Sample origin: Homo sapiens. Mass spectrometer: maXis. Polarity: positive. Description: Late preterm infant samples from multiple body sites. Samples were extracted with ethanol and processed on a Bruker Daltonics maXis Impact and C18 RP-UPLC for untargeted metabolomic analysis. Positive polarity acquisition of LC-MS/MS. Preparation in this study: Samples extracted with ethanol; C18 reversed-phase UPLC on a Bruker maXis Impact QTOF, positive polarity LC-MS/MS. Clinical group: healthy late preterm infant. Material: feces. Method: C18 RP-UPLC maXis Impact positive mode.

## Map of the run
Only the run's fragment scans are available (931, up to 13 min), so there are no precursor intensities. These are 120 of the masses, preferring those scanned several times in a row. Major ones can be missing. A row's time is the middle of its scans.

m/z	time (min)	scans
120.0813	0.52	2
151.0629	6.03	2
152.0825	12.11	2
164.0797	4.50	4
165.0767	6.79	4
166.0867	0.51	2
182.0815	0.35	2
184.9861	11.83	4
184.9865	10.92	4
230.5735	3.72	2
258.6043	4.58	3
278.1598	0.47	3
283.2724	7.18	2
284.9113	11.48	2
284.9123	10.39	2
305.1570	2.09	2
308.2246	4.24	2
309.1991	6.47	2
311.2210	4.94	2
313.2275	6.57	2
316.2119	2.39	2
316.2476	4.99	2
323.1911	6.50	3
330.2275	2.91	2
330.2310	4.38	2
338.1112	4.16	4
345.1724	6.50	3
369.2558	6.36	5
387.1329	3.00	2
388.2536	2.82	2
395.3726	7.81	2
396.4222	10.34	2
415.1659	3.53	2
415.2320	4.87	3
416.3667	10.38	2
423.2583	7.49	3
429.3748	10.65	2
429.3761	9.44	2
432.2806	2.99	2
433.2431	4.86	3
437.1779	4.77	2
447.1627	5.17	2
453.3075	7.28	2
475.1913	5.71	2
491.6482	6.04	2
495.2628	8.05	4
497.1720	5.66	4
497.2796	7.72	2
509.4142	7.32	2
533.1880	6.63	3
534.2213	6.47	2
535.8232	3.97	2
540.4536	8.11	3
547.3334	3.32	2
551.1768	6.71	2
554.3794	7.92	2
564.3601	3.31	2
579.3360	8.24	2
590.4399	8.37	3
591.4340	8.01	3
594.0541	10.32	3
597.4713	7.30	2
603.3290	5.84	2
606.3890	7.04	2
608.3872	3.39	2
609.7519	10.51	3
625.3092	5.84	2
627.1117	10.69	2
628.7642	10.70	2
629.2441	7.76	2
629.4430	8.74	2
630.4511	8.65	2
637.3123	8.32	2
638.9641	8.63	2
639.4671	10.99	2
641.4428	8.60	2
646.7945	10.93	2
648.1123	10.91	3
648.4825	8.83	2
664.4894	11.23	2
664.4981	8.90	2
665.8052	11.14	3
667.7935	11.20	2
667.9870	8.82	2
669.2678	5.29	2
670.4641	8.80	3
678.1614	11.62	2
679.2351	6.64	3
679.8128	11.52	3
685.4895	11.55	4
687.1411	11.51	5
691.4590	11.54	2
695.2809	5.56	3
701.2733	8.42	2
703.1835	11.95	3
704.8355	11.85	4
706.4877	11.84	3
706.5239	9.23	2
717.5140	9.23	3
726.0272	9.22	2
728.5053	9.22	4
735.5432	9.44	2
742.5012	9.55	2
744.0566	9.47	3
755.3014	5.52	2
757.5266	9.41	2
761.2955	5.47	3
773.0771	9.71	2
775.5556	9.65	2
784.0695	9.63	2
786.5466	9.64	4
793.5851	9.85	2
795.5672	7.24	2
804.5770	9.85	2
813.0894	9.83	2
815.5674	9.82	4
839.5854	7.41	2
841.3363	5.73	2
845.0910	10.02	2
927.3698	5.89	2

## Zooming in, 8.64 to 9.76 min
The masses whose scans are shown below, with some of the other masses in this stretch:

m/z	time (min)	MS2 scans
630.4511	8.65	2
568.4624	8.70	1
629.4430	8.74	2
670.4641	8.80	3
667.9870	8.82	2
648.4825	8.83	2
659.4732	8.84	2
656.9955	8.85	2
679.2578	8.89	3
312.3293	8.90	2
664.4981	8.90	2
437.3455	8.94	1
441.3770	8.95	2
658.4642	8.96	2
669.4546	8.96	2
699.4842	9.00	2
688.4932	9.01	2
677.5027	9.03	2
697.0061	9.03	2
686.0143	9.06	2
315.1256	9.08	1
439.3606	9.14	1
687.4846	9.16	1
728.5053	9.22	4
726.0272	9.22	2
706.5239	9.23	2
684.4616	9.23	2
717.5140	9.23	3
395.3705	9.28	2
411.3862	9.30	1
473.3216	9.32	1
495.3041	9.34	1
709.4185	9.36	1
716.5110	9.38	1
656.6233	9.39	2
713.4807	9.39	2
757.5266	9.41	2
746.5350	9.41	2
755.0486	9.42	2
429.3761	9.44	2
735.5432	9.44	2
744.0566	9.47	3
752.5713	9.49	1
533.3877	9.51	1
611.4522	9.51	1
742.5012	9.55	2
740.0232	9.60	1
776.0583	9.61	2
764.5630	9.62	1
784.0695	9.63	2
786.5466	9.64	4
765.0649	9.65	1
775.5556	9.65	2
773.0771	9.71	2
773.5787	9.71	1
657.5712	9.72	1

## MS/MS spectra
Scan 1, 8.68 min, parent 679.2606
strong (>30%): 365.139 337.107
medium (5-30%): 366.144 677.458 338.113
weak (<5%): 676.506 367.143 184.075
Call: Formula candidates: C33H43O15+ 0.36. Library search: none.

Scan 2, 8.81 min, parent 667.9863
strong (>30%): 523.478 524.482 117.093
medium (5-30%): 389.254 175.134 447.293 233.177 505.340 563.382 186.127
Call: Fragments with one fitting formula: 117.093 C6H13O2+. Formula: undetermined. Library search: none.

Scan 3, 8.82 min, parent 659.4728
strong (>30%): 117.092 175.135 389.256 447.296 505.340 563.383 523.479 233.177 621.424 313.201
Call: Fragments with one fitting formula: 117.092 C6H13O2+. Formula: undetermined. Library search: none.

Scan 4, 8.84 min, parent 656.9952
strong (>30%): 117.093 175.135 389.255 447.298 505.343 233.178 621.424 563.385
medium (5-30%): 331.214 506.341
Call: Formula: undetermined. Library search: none.

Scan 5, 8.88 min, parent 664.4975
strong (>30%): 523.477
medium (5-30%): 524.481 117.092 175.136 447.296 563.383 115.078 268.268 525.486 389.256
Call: Ion C35H71NO8P+, likely [M+H]+ of C35H70NO8P; structure open. This scan alone may not settle the call.
Peaks: 523.477: C33H63O4+ (loss of C2H8NO4P) | 117.092: C6H13O2+

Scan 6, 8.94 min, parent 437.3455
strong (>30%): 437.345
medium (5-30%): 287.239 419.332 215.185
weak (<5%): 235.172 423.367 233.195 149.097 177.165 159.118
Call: Ion formula C30H45O2+; adduct and structure open. This scan alone may not settle the call.

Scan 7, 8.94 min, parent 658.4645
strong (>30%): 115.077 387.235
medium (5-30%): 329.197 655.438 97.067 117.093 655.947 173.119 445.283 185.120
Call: Fragments with one fitting formula: 117.093 C6H13O2+, 115.077 C6H11O2+. Formula: undetermined. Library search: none.

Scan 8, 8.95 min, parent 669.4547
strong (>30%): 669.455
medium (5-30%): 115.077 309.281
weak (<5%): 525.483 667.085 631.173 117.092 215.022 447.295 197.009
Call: Formula: undetermined. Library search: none.

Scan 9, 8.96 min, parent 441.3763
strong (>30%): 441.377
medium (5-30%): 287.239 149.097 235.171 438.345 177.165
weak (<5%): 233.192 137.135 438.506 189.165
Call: Tentatively 11-oxo-alpha-amyrin, CC1CCC2(C)CCC3(C)C(=CC(=O)C4C5(C)CCC(O)C(C)(C)C5CCC43C)C2C1C (C30H48O2, [M+H]+).
Candidates for C30H48O2 [M+H]+, with the chance of each: 11-oxo-alpha-amyrin, CC1CCC2(C)CCC3(C)C(=CC(=O)C4C5(C)CCC(O)C(C)(C)C5CCC43C)C2C1C, p=70% | 11-oxo-beta-amyrin, CC1(C)CCC2(C)CCC3(C)C(=CC(=O)C4C5(C)CCC(O)C(C)(C)C5CCC43C)C2C1, p=16% | other, p=14%
Peaks: 441.377: C30H49O2+ precursor | 287.239: C20H31O+ (loss of C10H18O) | 235.171: C15H23O2+ | 233.192: C16H25O+ | 189.165: C14H21+ | 177.165: C13H21+ | 149.097: C10H13O+

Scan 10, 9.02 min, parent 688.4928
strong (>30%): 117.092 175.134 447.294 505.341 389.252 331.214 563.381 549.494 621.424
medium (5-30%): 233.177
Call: Fragments with one fitting formula: 117.092 C6H13O2+. Formula: undetermined. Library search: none.

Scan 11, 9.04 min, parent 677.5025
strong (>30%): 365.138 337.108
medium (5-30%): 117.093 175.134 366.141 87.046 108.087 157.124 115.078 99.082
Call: Best ion formula, uncertain: C37H70N2NaO7+. This scan alone may not settle the call.

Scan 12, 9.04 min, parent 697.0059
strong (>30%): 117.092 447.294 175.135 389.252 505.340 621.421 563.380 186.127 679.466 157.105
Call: Fragments with one fitting formula: 117.092 C6H13O2+. Formula: undetermined. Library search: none.

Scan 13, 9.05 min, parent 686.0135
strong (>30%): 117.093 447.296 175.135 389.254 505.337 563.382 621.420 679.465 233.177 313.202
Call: Formula: undetermined. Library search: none.

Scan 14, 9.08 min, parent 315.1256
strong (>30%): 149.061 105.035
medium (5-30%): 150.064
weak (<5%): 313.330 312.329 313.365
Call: [M+H]+ of C18H18O5; probably Diethylene glycol dibenzoate, O=C(OCCOCCOC(=O)c1ccccc1)c1ccccc1 or a near isomer.
Candidates for C18H18O5 [M+H]+, with the chance of each: Diethylene glycol dibenzoate, O=C(OCCOCCOC(=O)c1ccccc1)c1ccccc1, p=45% | other, p=55%
Peaks: 149.061: C9H9O2+ (loss of C9H10O3) | 105.035: C7H5O+

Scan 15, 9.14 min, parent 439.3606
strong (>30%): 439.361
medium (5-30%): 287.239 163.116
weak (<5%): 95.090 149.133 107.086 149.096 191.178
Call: Ion C30H47O2+, likely [M+H]+ of C30H46O2; structure open. This scan alone may not settle the call.
Candidates for C30H46O2 [M+H]+, with the chance of each: Olean-12-ene-3,11-dione, CC1(C)CCC2(C)CCC3(C)C(=CC(=O)C4C5(C)CCC(=O)C(C)(C)C5CCC43C)C2C1, p=6% | CC1(CO)CCC2(C)CCC3(C)C(=CC(=O)C4C5(C)CC=CC(C)(C)C5CCC43C)C2C1, p=5% | CC1=CCC2(C)CCC3(C)C(=CC(=O)C4C5(C)CCC(O)C(C)(C)C5CCC43C)C2C1C, p=4% | other, p=85%
Peaks: 439.361: C30H47O2+ precursor | 287.239: C20H31O+ (loss of C10H16O) | 191.178: C14H23+ | 149.133: C11H17+ | 149.096: C10H13O+ | 107.086: C8H11+

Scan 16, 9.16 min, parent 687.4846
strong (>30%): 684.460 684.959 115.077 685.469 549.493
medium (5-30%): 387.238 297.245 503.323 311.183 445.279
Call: Fragments with one fitting formula: 115.077 C6H11O2+. Formula: undetermined. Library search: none.

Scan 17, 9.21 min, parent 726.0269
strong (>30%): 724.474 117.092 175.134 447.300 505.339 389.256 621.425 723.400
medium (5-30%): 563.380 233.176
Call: Fragments with one fitting formula: 117.092 C6H13O2+. Formula: undetermined. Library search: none.

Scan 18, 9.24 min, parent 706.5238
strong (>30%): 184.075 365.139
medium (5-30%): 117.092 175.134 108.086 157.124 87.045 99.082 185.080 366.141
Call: Fragments with one fitting formula: 99.082 C6H11O+, 87.045 C4H7O2+. Formula: undetermined. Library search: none.

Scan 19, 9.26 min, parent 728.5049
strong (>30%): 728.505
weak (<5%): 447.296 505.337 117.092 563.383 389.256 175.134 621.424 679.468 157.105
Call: Fragments with one fitting formula: 117.092 C6H13O2+. Formula: undetermined. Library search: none.

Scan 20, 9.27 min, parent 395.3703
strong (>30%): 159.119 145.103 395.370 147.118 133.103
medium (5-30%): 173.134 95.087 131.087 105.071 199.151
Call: Ion C29H47+, likely [M+H-2H2O]+ of C29H50O2; structure open.
Peaks: 395.370: C29H47+ precursor | 173.134: C13H17+ | 147.118: C11H15+ | 145.103: C11H13+ | 133.103: C10H13+ | 131.087: C10H11+ | 105.071: C8H9+ | 95.087: C7H11+

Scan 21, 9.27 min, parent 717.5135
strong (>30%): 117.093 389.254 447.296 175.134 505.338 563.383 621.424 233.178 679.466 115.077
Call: Formula: undetermined. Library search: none.

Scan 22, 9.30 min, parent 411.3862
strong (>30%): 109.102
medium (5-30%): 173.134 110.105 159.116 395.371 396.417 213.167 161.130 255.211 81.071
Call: Ion C26H51O3+, likely [M+H]+ of C26H50O3; structure open. This scan alone may not settle the call.
Peaks: 173.134: C13H17+ | 159.116: C12H15+ | 109.102: C8H13+ | 81.071: C6H9+

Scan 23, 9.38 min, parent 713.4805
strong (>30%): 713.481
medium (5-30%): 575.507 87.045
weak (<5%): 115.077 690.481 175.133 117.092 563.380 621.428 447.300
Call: Fragments with one fitting formula: 117.092 C6H13O2+, 115.077 C6H11O2+, 87.045 C4H7O2+. Formula: undetermined. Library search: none.

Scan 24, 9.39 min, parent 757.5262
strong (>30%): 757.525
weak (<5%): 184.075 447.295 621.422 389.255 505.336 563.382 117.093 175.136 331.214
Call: Best ion formula, uncertain: C42H75N2NaO6P+. This ion alone may not settle the call.
Peaks: 757.525: C42H75N2NaO6P+ precursor | 505.336: C23H51N2NaO6P+ | 447.295: C20H45N2NaO5P+

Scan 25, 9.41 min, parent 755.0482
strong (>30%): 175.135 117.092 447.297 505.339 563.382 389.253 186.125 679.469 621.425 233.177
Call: Fragments with one fitting formula: 117.092 C6H13O2+. Formula: undetermined. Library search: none.

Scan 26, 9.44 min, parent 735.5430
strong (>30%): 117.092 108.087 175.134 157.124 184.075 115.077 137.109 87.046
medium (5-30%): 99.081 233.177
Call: Best ion formula, uncertain: C42H76N2O6P+. This scan alone may not settle the call.
Peaks: 175.134: C9H19O3+ | 117.092: C6H13O2+ | 115.077: C6H11O2+ | 99.081: C6H11O+ | 87.046: C4H7O2+

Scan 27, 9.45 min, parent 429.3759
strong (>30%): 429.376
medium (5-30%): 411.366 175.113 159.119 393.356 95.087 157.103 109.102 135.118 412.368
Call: [M+H]+ of C29H48O2; a weak lead is CCC(CCC(C)C1CCC2C3C(=O)C=C4CC(O)CCC4(C)C3CCC12C)C(C)C or something close to it. Class: Steroids and steroid derivatives.
Candidates for C29H48O2 [M+H]+, with the chance of each: CCC(CCC(C)C1CCC2C3C(=O)C=C4CC(O)CCC4(C)C3CCC12C)C(C)C, p=24% | 6alpha-hydroxystigmast-4-en-3-one, CCC(CCC(C)C1CCC2C3CC(O)C4=CC(=O)CCC4(C)C3CCC12C)C(C)C, p=10% | CCC(CCC(C)C1CCC2C3C(C=O)=C4CC(O)CCC4(C)C3CCC12C)C(C)C, p=5% | other, p=61%
Peaks: 429.376: C29H49O2+ precursor | 411.366: C29H47O+ (loss of H2O) | 175.113: C12H15O+ | 157.103: C12H13+ | 135.118: C10H15+ | 109.102: C8H13+

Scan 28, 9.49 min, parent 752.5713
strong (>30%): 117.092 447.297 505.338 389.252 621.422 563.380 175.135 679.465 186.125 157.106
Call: Best ion formula, uncertain: C42H79N3O6P+. This ion alone may not settle the call.

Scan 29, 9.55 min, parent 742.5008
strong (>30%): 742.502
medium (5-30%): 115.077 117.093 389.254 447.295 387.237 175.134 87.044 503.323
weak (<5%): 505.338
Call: Fragments with one fitting formula: 115.077 C6H11O2+, 87.044 C4H7O2+. Formula: undetermined. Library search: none.

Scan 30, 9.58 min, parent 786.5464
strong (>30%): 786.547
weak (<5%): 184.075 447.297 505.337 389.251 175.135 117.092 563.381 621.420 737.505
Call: Best ion formula, uncertain: C44H78NNaO7P+. This ion alone may not settle the call.
Peaks: 786.547: C44H78NNaO7P+ precursor | 117.092: C6H13O2+

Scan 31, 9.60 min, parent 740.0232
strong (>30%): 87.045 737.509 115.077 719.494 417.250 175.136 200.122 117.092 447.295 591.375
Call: Fragments with one fitting formula: 117.092 C6H13O2+, 87.045 C4H7O2+. Formula: undetermined. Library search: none.

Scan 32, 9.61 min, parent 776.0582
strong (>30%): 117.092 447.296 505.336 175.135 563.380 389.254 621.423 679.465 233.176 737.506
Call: Fragments with one fitting formula: 117.092 C6H13O2+. Formula: undetermined. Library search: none.

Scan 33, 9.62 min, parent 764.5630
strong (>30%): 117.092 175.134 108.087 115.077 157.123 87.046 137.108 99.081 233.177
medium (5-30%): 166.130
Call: Tentatively the lipid PC O-36:6 (C44H78NO7P, [M+H]+). This scan alone may not settle the call.
Peaks: 233.177: C12H25O4+ | 175.134: C9H19O3+ | 157.123: C9H17O2+ | 117.092: C6H13O2+ | 99.081: C6H11O+

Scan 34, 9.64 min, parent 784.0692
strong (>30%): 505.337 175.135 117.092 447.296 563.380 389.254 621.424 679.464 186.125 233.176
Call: Fragments with one fitting formula: 117.092 C6H13O2+. Formula: undetermined. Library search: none.

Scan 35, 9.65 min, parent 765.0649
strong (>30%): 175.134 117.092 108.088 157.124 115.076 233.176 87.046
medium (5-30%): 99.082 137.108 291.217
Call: Fragments with one fitting formula: 157.124 C9H17O2+, 137.108 C8H13N2+, 117.092 C6H13O2+, 115.076 C6H11O2+, 99.082 C6H11O+. Formula: undetermined. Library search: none.

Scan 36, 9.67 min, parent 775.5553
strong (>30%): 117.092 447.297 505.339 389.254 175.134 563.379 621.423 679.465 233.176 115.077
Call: Fragments with one fitting formula: 117.092 C6H13O2+. Formula: undetermined. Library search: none.

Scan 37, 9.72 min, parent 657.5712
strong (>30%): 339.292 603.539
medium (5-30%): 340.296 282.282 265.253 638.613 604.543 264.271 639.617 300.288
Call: Best ion formula, uncertain: C39H77O7+.
Peaks: 603.539: C39H71O4+ (loss of 3 H2O) | 339.292: C21H39O3+ | 265.253: C18H33O+

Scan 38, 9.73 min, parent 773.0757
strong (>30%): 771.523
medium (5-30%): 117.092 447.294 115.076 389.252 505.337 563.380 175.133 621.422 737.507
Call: Fragments with one fitting formula: 115.076 C6H11O2+. Formula: undetermined. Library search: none.

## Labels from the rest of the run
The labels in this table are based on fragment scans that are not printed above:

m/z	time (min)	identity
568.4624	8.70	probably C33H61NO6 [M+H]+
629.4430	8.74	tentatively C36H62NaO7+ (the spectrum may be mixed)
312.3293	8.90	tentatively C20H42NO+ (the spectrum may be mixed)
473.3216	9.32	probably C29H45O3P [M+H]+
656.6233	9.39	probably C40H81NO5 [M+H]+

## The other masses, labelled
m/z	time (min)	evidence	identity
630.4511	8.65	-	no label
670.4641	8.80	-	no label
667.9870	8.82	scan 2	no label
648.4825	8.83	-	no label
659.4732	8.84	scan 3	no label
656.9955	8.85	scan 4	no label
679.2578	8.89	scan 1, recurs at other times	no label (perhaps background, or a peak's tail)
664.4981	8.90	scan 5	probably C35H70NO8P [M+H]+
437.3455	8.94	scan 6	probably C30H45O2+
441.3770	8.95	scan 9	tentatively 11-oxo-alpha-amyrin, C30H48O2 [M+H]+
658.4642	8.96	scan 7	no label
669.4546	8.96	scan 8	no label
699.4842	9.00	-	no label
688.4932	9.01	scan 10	no label
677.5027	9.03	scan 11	tentatively C37H70N2NaO7+
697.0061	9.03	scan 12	no label
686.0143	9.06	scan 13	no label
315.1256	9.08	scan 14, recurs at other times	likely Diethylene glycol dibenzoate or an isomer, C18H18O5 [M+H]+, usually a lab contaminant (perhaps background, or a peak's tail)
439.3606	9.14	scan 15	probably C30H46O2 [M+H]+
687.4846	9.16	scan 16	no label
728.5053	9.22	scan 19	no label
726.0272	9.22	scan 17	no label
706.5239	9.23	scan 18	no label
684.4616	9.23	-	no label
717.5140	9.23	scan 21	no label
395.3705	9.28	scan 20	probably C29H50O2 [M+H-2H2O]+
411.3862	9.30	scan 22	probably C26H50O3 [M+H]+
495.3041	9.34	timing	probably [M+Na]+ of the molecule that gives 473.3216 (C29H45O3P)
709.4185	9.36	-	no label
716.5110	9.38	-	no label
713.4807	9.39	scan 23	no label
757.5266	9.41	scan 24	tentatively C42H75N2NaO6P+
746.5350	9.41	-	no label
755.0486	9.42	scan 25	no label
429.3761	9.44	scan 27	tentatively CCC(CCC(C)C1CCC2C3C(=O)C=C4CC(O)CCC4(C)C3CCC12C)C(C)C or an isomer, C29H48O2 [M+H]+
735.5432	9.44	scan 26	tentatively C42H76N2O6P+
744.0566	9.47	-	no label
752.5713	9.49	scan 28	tentatively C42H79N3O6P+
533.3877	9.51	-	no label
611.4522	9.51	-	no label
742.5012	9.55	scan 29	no label
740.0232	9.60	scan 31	no label
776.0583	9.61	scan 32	no label
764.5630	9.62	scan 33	tentatively PC O-36:6, C44H78NO7P [M+H]+
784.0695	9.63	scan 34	no label
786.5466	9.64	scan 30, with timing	probably [M+Na]+ of the molecule that gives 764.5630 (tentatively PC O-36:6)
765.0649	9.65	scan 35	no label
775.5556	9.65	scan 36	no label
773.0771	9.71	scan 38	no label
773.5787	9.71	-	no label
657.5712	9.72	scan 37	tentatively C39H77O7+

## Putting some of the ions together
- At 9.32 min, 2 masses probably come from one molecule, C29H45O3P: 473.3216 [M+H]+ and 495.3041 [M+Na]+.
- At 9.62 min, 2 masses probably come from one molecule, tentatively PC O-36:6 (C44H78NO7P): 764.5630 [M+H]+ and 786.5466 [M+Na]+.